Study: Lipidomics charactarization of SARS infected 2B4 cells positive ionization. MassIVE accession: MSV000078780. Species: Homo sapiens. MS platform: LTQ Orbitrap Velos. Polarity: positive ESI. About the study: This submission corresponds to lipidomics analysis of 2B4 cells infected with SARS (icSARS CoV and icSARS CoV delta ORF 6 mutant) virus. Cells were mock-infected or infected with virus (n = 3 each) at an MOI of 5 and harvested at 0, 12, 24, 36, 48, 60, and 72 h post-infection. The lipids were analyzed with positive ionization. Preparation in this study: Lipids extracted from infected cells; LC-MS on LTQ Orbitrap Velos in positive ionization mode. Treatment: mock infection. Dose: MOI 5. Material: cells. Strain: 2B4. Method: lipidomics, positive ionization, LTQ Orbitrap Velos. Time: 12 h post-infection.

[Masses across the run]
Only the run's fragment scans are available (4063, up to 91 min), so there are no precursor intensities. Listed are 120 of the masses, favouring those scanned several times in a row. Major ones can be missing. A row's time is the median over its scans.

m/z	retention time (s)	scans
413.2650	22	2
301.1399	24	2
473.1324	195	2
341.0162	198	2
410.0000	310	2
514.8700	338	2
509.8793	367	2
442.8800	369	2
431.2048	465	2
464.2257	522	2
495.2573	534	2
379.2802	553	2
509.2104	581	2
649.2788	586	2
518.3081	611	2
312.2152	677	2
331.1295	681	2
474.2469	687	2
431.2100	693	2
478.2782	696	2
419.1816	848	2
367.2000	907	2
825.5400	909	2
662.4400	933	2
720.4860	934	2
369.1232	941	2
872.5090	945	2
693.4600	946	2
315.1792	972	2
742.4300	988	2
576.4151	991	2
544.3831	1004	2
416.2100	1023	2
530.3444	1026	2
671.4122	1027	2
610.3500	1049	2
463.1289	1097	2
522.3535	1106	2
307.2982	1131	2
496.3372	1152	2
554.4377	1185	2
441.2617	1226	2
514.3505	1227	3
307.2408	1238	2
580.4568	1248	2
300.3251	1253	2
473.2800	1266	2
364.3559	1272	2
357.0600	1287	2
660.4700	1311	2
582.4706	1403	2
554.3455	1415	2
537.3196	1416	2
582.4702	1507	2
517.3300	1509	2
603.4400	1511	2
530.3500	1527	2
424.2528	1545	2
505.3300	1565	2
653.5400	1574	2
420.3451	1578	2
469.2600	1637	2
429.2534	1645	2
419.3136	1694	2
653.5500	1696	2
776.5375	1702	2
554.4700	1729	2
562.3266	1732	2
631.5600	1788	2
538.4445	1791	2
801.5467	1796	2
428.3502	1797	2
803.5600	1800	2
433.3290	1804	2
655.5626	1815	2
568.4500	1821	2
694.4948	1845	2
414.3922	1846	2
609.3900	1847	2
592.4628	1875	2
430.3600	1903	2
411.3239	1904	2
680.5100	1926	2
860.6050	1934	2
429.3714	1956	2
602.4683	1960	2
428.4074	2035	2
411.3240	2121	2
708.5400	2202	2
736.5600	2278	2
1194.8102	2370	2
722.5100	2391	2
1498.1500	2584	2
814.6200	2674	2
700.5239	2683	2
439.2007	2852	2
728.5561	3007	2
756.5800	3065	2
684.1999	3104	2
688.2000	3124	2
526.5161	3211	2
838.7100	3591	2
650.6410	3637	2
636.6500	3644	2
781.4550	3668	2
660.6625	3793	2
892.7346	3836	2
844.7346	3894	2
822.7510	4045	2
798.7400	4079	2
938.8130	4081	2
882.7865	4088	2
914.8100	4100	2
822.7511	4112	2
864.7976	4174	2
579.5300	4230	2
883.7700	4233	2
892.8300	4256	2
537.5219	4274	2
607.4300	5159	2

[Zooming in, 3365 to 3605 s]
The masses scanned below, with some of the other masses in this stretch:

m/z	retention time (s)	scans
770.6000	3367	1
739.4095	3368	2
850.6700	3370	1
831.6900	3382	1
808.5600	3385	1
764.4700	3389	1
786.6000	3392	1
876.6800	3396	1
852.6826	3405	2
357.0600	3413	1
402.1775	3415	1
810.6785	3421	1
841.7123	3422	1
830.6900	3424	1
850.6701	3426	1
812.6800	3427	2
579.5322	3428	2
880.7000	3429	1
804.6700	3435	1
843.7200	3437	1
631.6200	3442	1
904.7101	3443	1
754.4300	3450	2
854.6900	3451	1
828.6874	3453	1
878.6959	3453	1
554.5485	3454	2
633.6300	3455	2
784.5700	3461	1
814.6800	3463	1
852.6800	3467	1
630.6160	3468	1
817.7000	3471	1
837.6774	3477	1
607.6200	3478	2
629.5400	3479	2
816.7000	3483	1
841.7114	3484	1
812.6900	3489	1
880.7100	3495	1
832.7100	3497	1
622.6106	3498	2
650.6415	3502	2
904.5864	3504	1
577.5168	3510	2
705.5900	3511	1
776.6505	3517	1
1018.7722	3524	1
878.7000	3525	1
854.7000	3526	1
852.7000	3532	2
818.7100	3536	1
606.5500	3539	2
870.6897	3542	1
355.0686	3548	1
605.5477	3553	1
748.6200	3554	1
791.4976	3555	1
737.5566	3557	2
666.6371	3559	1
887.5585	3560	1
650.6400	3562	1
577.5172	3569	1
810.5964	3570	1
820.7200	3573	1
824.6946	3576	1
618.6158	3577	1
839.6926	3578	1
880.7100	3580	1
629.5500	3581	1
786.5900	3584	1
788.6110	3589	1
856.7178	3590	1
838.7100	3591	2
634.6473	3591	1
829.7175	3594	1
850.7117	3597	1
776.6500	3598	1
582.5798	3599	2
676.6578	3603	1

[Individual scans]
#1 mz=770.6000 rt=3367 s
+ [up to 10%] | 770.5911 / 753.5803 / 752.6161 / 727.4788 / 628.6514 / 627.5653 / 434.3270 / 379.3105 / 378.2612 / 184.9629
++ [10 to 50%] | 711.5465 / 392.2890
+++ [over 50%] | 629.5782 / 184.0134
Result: Tentative composition C44H85NO7P+. A better scan would help confirm this. Confidence 0.61.

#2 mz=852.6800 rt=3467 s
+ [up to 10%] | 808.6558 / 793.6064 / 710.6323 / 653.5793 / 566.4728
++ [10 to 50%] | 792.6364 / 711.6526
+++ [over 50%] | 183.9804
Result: Tentative composition C50H95NO7P+. A better scan would help confirm this.

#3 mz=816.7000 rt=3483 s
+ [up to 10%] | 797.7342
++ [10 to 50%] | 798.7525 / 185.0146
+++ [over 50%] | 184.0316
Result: Tentative composition C47H96N2O6P+. What was isolated is the M+1 isotope of that ion.

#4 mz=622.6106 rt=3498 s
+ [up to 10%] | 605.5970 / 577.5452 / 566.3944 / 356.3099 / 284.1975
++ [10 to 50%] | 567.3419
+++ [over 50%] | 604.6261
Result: Ion formula C40H80NO3+; adduct and structure open. A better scan would help confirm this. Much of the strong signal is not assigned to this ion.

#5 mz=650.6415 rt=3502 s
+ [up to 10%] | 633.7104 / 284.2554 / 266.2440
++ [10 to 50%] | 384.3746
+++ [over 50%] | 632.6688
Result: Ion formula C42H84NO3+; adduct and structure open. A better scan would help confirm this. Much of the strong signal is not assigned to this ion.

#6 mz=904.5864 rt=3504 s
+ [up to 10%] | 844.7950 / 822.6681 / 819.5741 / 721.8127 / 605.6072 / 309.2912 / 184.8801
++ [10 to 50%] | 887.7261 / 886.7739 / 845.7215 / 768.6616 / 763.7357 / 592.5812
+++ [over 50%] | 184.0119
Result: Likely the lipid PI 38:4 (C47H83O13P, [M+NH4]+).

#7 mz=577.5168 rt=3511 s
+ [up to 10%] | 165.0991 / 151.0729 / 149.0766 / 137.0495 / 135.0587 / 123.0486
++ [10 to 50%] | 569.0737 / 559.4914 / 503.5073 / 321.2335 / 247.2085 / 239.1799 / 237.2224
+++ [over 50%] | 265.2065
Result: Ion formula C37H69O4+; adduct and structure open. A better scan would help confirm this.

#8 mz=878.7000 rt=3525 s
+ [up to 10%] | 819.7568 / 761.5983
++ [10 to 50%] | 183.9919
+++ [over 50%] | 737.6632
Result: Tentative composition C52H97NO7P+. A better scan would help confirm this.

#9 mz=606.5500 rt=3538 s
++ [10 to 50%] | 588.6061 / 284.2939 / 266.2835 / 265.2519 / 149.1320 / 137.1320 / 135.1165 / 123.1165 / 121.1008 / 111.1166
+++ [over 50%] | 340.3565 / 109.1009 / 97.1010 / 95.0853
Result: Fragments with one fitting formula: 149.1320 C11H17+, 137.1320 C10H17+, 135.1165 C10H15+, 123.1165 C9H15+, 121.1008 C9H13+, 111.1166 C8H15+, 109.1009 C8H13+, 97.1010 C7H13+, 95.0853 C7H11+.

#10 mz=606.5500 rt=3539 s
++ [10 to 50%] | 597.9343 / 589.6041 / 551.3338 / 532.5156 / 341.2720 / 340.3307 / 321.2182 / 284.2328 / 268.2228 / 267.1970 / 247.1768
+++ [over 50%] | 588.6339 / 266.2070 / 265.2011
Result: Tentative composition C39H73O4+. What was isolated is the M+1 isotope of that ion.

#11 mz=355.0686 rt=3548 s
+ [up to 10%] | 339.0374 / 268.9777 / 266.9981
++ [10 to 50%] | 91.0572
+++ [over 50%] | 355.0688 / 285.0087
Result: Reads as siloxane background ion. Confidence 0.95.

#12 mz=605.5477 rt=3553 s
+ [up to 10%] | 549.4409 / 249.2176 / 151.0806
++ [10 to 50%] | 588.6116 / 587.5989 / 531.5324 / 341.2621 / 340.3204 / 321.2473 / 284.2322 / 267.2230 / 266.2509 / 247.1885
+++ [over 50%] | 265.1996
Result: Ion formula C39H73O4+; adduct and structure open. A better scan would help confirm this.

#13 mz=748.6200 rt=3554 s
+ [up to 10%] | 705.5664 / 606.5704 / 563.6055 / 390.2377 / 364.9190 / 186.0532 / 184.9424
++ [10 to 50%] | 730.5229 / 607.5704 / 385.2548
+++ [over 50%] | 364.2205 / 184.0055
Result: Tentative composition C42H87NO7P+. A better scan would help confirm this.

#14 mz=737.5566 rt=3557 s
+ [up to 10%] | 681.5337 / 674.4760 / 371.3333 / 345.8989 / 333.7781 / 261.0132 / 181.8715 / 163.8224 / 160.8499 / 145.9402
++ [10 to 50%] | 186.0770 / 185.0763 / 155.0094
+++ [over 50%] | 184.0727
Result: Likely the lipid SM 37:5;O2 (C42H77N2O6P, [M+H]+). Confidence 0.75.
Peak assignments: 184.0727: C5H15NO4P+ | 155.0094: C3H8O5P+

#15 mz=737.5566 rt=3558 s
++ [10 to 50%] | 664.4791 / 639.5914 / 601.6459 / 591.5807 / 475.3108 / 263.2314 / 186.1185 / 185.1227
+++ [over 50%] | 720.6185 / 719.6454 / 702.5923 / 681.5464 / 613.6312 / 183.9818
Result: Tentative composition C42H78N2O6P+. A better scan would help confirm this. Much of the strong signal is not assigned to this ion.

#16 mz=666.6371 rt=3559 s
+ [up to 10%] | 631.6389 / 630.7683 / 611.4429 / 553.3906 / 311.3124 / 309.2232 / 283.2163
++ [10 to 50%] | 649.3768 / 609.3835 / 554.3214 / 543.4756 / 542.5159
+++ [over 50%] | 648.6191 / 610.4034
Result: Tentative composition C42H84NO4+. Much of the strong signal is not assigned to this ion.

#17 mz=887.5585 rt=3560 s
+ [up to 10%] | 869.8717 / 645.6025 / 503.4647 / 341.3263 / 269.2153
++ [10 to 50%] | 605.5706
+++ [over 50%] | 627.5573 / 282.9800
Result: Tentative composition C47H84O13P+. A better scan would help confirm this.

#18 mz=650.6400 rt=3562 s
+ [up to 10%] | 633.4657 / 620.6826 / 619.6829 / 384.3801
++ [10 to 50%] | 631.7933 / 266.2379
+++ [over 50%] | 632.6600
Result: Ion formula C42H84NO3+; adduct and structure open. A better scan would help confirm this. Much of the strong signal is not assigned to this ion.

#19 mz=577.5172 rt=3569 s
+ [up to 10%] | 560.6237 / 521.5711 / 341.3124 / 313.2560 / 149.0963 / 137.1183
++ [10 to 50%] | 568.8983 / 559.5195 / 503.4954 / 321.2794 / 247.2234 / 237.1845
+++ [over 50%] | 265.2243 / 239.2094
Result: Tentative composition C37H69O4+.

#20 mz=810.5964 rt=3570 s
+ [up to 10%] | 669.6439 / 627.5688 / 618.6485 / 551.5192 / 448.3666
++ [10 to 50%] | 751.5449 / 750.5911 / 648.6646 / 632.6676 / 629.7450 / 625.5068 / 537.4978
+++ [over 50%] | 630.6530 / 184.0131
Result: A weak lead: PC 38:4, C46H85NO8P, [M]+. Confidence 0.58.
Peak assignments: 750.5911: C45H83O6P+• | 630.6530: C43H84NO+ loss of C3HO7P | 627.5688: C42H75O3+ loss of C4H10NO5P | 625.5068: C40H67NO4+•

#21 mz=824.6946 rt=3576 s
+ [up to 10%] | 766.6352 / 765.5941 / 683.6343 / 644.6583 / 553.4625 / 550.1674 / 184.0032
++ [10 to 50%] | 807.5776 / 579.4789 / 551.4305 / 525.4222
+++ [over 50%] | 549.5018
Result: Tentative composition C49H94NO8+. A better scan would help confirm this.

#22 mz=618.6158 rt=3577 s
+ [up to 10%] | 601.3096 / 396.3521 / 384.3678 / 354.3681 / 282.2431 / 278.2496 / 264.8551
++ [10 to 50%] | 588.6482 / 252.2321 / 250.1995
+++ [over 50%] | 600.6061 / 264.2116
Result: Tentative composition C41H80NO2+. Confidence 0.53.
Peak assignments: 600.6061: C41H78NO+ loss of H2O | 252.2321: C16H30NO+

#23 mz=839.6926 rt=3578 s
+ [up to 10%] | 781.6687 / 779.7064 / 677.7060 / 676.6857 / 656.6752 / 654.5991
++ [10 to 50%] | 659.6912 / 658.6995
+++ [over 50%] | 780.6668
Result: Tentative composition C47H97N2NaO6P+. A better scan would help confirm this.

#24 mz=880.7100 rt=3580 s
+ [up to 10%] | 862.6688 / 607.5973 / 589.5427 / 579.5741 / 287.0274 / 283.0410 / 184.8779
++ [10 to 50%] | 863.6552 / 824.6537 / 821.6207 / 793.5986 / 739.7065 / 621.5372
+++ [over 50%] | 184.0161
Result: Likely the lipid PC O-44:4 (C52H98NO7P, [M+H]+). A better scan would help confirm this. Confidence 0.72.
Peak assignments: 739.7065: C47H96O3P+ loss of C5H3NO4 | 621.5372: C39H74O3P+ | 184.0161: C7H7NO3P+

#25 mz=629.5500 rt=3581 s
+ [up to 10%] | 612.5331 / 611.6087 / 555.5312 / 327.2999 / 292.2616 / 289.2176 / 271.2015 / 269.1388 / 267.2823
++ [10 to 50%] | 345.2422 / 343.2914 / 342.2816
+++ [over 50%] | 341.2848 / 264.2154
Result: Tentative composition C41H73O4+. The call may need more than this one scan.

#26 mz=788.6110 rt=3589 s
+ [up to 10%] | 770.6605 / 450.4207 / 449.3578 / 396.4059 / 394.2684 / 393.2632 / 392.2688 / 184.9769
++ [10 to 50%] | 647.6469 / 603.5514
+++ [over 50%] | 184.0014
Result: Tentative composition C44H87NO8P+. A better scan would help confirm this.

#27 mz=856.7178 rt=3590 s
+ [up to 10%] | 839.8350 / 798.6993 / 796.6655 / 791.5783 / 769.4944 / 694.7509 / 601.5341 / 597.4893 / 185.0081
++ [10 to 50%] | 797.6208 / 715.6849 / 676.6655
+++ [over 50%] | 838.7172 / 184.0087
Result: Tentative composition C50H98NO9+. A better scan would help confirm this.

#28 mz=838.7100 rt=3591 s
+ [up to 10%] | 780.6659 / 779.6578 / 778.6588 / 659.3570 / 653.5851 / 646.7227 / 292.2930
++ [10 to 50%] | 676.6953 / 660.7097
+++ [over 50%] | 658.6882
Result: Ion formula C50H96NO8+; adduct and structure open. A better scan would help confirm this.

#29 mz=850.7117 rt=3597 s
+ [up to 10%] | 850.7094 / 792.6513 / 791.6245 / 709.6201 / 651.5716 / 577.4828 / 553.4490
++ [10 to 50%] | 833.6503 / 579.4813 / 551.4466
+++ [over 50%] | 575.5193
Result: Tentative composition C51H96NO8+. A better scan would help confirm this.

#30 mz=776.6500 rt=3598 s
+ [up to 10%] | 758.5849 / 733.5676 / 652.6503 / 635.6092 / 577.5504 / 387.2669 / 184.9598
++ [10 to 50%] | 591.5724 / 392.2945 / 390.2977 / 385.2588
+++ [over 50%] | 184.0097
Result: Tentative composition C44H91NO7P+. A better scan would help confirm this. Much of the strong signal is not assigned to this ion.

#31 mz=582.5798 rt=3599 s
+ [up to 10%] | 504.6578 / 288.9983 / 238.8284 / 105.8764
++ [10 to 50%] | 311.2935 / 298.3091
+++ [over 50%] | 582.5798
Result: Tentative composition C37H76NO3+. Confidence 0.80.
Peak assignments: 582.5798: C37H76NO3+ (precursor) | 311.2935: C20H39O2+ | 298.3091: C19H40NO+

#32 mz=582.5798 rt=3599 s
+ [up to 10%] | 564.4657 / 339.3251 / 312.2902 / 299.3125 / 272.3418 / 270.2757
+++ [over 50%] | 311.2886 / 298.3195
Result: Ion formula C37H76NO3+; adduct and structure open. A better scan would help confirm this.

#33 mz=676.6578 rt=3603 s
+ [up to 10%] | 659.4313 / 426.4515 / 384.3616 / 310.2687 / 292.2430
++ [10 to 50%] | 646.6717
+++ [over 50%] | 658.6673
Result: Tentative composition C44H86NO3+. Much of the strong signal is not assigned to this ion.

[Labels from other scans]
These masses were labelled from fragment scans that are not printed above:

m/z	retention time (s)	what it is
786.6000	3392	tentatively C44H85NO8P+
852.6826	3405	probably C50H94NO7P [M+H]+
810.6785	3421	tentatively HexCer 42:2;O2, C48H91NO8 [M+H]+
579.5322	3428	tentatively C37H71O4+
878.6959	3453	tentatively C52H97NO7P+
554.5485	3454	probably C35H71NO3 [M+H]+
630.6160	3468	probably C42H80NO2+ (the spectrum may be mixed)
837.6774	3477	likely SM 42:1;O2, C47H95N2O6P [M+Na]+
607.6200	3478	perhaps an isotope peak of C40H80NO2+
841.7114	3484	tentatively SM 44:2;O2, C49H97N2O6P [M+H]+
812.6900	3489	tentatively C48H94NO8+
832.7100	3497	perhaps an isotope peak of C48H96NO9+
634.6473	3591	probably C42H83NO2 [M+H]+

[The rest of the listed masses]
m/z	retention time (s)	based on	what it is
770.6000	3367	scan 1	tentatively C44H85NO7P+
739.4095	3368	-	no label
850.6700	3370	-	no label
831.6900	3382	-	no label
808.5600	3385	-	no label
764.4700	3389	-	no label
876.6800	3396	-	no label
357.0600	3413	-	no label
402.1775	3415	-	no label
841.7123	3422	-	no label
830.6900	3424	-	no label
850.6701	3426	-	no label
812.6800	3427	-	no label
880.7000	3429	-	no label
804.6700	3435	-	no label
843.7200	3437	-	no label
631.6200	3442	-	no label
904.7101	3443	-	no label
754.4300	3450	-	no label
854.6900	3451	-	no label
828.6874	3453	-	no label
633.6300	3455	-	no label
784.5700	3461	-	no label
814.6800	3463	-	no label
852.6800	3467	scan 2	tentatively C50H95NO7P+
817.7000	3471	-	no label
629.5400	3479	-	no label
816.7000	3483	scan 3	perhaps an isotope peak of C47H96N2O6P+
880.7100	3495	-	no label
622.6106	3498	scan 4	probably C40H80NO3+ (the spectrum may be mixed)
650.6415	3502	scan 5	probably C42H84NO3+ (the spectrum may be mixed)
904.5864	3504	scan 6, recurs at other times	likely PI 38:4, C47H83O13P [M+NH4]+ (perhaps background, or a peak's tail)
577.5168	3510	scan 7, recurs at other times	probably C37H69O4+ (perhaps background, or a peak's tail)
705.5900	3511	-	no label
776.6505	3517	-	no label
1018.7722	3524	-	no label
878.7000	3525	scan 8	tentatively C52H97NO7P+
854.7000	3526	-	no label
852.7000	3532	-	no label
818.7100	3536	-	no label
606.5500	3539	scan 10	perhaps an isotope peak of C39H73O4+
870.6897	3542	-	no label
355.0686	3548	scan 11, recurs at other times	probably a siloxane background ion (perhaps background, or a peak's tail)
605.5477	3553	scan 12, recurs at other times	probably C39H73O4+ (perhaps background, or a peak's tail)
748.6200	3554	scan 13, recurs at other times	tentatively C42H87NO7P+ (perhaps background, or a peak's tail)
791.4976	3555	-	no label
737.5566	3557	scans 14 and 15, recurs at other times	likely SM 37:5;O2, C42H77N2O6P [M+H]+ (perhaps background, or a peak's tail)
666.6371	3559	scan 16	tentatively C42H84NO4+ (the spectrum may be mixed)
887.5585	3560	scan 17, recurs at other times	tentatively C47H84O13P+ (perhaps background, or a peak's tail)
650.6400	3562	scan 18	probably C42H84NO3+ (the spectrum may be mixed)
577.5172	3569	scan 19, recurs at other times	tentatively C37H69O4+ (perhaps background, or a peak's tail)
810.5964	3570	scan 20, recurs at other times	tentatively PC 38:4, C46H85NO8P [M]+ (perhaps background, or a peak's tail)
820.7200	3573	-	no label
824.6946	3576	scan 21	tentatively C49H94NO8+
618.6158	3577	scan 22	tentatively C41H80NO2+
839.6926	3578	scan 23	tentatively C47H97N2NaO6P+
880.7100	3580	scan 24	likely PC O-44:4, C52H98NO7P [M+H]+
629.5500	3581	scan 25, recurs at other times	tentatively C41H73O4+ (perhaps background, or a peak's tail)
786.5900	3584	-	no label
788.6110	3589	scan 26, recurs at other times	tentatively C44H87NO8P+ (perhaps background, or a peak's tail)
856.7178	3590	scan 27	tentatively C50H98NO9+
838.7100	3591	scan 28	probably C50H96NO8+
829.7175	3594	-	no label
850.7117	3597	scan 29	tentatively C51H96NO8+
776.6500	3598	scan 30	tentatively C44H91NO7P+ (the spectrum may be mixed)
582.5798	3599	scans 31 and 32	tentatively C37H76NO3+
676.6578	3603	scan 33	tentatively C44H86NO3+ (the spectrum may be mixed)